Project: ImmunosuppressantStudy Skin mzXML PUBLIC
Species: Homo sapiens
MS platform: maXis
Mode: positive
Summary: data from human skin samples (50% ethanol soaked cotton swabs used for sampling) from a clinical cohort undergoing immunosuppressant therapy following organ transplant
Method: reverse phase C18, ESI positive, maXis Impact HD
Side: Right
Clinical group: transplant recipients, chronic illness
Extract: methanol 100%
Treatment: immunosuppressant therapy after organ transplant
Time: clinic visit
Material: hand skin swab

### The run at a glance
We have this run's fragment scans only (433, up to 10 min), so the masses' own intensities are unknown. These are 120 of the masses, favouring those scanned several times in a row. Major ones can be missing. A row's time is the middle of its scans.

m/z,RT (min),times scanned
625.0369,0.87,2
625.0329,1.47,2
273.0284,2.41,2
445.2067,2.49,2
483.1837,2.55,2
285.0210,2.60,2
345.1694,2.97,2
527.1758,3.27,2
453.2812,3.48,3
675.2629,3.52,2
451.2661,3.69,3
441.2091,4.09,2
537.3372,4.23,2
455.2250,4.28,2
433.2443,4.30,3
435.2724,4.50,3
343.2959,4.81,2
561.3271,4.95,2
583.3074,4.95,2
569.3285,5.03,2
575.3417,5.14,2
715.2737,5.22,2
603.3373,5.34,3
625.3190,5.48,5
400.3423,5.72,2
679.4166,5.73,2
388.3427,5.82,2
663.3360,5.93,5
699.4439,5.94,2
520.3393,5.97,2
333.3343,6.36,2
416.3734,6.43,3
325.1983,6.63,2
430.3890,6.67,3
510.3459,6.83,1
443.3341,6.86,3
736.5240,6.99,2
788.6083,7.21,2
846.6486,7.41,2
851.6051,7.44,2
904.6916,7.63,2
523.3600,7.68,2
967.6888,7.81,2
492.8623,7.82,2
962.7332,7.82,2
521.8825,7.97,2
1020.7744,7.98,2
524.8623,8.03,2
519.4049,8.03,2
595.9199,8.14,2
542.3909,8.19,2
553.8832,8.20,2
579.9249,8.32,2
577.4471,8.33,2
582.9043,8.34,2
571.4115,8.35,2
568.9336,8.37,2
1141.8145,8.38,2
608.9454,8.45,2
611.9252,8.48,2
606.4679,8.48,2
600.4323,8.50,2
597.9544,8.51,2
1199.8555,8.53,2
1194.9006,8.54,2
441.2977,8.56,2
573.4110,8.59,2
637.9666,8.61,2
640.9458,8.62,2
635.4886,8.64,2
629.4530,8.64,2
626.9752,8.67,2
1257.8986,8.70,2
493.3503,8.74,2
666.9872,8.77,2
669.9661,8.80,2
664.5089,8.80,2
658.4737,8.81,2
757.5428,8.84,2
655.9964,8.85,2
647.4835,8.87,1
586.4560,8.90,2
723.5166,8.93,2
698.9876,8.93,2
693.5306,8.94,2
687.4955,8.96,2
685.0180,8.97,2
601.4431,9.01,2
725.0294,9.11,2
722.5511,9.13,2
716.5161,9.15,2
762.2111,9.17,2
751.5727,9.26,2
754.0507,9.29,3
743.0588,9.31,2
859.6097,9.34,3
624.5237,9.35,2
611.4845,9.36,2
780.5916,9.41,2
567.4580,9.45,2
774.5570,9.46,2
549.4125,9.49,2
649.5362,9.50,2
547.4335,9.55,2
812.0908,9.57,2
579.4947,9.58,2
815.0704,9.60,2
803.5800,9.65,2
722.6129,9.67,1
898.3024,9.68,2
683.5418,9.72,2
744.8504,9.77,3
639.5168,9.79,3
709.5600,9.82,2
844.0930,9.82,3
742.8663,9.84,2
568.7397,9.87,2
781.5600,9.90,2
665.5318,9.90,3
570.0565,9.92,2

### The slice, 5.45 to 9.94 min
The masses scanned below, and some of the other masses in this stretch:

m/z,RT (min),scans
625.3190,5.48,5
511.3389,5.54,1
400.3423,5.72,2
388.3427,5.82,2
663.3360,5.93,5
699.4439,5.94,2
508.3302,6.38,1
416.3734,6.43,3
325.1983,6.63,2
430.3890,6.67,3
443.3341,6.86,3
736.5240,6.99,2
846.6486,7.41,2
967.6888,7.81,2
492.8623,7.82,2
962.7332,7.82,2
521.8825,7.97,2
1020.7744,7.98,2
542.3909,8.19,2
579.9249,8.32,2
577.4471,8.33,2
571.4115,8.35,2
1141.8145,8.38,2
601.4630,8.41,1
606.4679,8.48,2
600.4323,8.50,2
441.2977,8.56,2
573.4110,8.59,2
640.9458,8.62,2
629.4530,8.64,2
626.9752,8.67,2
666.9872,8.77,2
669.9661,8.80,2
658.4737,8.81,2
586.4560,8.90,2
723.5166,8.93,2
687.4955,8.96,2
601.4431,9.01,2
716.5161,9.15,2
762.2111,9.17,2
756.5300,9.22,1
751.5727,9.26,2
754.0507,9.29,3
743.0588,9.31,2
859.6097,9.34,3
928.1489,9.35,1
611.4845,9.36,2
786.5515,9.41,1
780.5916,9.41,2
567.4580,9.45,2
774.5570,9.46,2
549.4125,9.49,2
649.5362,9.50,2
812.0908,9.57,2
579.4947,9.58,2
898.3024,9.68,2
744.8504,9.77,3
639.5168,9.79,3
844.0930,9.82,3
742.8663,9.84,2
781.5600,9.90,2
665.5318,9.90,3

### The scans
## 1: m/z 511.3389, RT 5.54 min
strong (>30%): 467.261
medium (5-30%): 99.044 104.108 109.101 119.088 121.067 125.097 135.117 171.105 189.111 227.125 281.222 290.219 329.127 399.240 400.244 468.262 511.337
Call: By mass alone: 135.117 C10H15+, 109.101 C8H13+, 104.108 C5H14NO+. No confident formula. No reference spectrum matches.

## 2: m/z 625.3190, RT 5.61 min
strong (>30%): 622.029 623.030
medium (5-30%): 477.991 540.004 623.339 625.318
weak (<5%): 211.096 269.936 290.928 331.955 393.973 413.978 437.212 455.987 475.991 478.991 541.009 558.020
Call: Best ion formula, uncertain: C30H50NaO12+. A better scan would help confirm this. Much of the strong signal is not assigned to this ion.

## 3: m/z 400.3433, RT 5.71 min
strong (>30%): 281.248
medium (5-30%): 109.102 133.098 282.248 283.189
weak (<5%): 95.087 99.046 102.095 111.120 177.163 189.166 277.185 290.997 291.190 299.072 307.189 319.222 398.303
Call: Likely formula C23H46NO4 ([M]+, ion C23H46NO4+). A better scan would help confirm this.
Structure candidates for C23H46NO4 [M]+, most likely first: CCCCCCC=CCCCCCCCC(=O)OCC[N+](C)(CCO)CCO 22% | 2-[(3S)-3-acetyloxyhexadecanoyl]oxyethyl-trimethylazanium, CCCCCCCCCCCCCC(CC(=O)OCC[N+](C)(C)C)OC(C)=O 8% | not listed 70%
Annotated peaks: m/z 281.248 C18H33O2+ | m/z 177.163 C13H21+ | m/z 109.102 C8H13+ | m/z 95.087 C7H11+

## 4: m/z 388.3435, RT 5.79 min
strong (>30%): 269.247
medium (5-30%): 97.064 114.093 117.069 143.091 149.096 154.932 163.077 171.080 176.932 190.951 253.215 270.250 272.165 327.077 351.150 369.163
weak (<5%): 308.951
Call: Best ion formula, uncertain: C22H46NO4+. A better scan would help confirm this.
Annotated peaks: m/z 269.247 C17H33O2+ | m/z 149.096 C10H13O+ | m/z 117.069 C9H9+ | m/z 97.064 C6H9O+

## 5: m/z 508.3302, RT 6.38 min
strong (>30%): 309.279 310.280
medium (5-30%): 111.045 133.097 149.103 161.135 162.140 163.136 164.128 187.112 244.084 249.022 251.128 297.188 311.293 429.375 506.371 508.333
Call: By mass alone: 164.128 C7H18NO3+, 111.045 C6H7O2+. No confident formula. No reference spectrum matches.

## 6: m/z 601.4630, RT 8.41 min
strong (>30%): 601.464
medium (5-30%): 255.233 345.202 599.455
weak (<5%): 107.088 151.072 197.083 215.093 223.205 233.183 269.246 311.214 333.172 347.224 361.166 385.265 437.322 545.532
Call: Best ion formula, uncertain: C32H66NaO8+. This ion alone may not settle the call.

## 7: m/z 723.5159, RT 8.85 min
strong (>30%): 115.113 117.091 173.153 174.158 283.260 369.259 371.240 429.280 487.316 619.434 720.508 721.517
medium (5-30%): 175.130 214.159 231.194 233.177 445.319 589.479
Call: No confident formula. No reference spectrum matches.

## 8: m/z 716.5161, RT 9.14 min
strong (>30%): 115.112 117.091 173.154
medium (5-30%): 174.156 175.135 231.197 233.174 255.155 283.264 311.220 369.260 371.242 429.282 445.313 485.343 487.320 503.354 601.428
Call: By mass alone: 173.154 C10H21O2+, 117.091 C6H13O2+. No confident formula. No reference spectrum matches.

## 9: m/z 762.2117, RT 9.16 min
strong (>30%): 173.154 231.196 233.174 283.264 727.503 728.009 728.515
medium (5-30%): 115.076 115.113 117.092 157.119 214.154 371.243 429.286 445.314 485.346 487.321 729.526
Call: By mass alone: 117.092 C6H13O2+, 115.113 C7H15O+, 115.076 C6H11O2+. No confident formula. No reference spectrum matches.

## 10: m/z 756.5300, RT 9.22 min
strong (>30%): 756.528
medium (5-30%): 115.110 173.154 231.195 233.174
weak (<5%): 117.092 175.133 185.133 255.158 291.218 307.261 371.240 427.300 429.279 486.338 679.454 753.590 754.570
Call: By mass alone: 173.154 C10H21O2+, 117.092 C6H13O2+. No confident formula. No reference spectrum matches.

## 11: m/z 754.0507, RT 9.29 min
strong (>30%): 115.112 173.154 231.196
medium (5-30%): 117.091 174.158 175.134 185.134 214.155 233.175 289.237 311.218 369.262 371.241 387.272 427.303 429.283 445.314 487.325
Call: By mass alone: 117.091 C6H13O2+, 115.112 C7H15O+. No confident formula. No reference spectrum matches.

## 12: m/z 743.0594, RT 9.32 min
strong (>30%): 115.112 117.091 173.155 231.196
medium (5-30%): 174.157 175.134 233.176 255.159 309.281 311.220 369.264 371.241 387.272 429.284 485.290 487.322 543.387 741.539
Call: By mass alone: 173.155 C10H21O2+, 115.112 C7H15O+. No confident formula. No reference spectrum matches.

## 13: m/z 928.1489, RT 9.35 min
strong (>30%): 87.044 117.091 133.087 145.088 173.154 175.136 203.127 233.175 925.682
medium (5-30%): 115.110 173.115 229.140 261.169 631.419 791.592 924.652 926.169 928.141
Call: By mass alone: 117.091 C6H13O2+, 87.044 C4H7O2+. No confident formula. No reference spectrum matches.

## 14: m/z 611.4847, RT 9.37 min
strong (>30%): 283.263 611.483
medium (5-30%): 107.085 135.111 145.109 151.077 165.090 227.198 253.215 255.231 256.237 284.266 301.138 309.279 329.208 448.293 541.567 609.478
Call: By mass alone: 107.085 C8H11+. No confident formula. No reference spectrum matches.

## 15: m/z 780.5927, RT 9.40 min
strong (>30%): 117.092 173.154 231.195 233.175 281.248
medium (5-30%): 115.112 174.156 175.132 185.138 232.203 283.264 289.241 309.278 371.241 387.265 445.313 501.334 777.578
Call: By mass alone: 173.154 C10H21O2+, 117.092 C6H13O2+, 115.112 C7H15O+. No confident formula. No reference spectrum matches.

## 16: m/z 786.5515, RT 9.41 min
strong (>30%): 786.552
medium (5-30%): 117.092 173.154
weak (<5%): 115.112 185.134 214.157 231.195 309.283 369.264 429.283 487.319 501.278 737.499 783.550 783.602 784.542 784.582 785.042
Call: By mass alone: 173.154 C10H21O2+, 117.092 C6H13O2+, 115.112 C7H15O+. No confident formula. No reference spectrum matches.

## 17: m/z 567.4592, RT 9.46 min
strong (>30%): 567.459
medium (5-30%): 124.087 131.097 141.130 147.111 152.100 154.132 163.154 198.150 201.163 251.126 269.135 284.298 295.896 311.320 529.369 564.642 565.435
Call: Best ion formula, uncertain: C32H64NaO6+. This ion alone may not settle the call.

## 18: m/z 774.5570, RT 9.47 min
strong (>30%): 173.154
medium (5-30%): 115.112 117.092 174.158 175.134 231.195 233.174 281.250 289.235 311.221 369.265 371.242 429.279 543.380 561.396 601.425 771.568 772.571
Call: By mass alone: 173.154 C10H21O2+, 117.092 C6H13O2+. No confident formula. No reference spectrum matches.

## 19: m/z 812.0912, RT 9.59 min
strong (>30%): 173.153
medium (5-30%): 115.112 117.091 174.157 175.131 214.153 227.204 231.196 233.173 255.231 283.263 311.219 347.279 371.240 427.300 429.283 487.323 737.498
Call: By mass alone: 117.091 C6H13O2+, 115.112 C7H15O+. No confident formula. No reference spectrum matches.

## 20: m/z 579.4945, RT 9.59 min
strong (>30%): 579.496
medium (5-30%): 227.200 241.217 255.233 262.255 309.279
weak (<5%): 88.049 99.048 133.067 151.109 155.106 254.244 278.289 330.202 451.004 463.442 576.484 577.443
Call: Best ion formula, uncertain: C34H68NaO5+. This ion alone may not settle the call.

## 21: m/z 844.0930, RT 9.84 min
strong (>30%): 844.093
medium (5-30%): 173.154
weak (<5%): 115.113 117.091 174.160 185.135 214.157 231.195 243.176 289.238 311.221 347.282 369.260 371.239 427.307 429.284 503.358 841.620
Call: By mass alone: 173.154 C10H21O2+, 115.113 C7H15O+. No confident formula. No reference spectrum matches.

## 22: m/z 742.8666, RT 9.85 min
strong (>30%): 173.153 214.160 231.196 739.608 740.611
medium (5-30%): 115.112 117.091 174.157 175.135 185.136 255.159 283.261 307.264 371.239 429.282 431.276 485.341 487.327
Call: By mass alone: 117.091 C6H13O2+, 115.112 C7H15O+. No confident formula. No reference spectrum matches.

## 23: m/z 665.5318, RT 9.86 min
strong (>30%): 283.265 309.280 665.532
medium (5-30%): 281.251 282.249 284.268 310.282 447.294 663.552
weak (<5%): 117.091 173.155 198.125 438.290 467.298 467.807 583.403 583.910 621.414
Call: By mass alone: 173.155 C10H21O2+. No confident formula. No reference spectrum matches.

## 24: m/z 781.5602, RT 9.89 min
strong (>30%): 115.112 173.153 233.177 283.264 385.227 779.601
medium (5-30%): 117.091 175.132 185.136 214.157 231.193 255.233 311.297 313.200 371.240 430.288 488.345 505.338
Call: By mass alone: 117.091 C6H13O2+, 115.112 C7H15O+. No confident formula. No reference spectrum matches.

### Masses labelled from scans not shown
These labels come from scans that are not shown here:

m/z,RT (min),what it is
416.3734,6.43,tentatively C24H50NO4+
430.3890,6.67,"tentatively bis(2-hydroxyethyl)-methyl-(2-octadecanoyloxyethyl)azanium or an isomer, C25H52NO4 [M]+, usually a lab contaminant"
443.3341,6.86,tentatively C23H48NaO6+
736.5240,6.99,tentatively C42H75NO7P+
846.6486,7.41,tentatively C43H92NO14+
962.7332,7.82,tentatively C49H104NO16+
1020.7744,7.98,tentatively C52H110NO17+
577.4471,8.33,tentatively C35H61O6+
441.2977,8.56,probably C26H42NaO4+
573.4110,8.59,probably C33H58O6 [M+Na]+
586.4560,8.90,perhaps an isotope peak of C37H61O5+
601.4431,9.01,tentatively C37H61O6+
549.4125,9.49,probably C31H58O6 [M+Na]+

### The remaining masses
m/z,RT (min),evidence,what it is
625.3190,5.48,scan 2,tentatively C30H50NaO12+ (the spectrum may be mixed)
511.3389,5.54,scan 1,unknown
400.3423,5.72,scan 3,probably C23H46NO4 [M]+
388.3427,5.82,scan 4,tentatively C22H46NO4+
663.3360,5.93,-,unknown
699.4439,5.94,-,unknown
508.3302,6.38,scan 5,unknown
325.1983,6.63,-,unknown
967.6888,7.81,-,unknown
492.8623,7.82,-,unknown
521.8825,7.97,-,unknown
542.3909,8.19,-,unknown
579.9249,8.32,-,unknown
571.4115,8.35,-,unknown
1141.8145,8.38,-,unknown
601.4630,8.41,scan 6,tentatively C32H66NaO8+
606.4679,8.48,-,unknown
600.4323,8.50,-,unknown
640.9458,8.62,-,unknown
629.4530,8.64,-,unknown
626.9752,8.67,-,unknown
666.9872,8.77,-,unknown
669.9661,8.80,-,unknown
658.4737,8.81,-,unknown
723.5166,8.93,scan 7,unknown
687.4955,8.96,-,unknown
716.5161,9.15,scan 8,unknown
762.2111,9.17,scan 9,unknown
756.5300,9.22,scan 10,unknown
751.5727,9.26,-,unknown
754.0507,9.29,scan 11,unknown
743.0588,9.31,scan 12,unknown
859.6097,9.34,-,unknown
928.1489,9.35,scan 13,unknown
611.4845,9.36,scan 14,unknown
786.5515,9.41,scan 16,unknown
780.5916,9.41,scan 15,unknown
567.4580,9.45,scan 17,tentatively C32H64NaO6+
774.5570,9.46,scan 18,unknown
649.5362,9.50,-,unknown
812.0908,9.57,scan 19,unknown
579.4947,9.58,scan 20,tentatively C34H68NaO5+
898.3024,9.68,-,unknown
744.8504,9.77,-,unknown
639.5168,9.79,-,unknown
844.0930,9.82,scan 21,unknown
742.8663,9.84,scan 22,unknown
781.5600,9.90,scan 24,unknown
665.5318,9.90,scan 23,unknown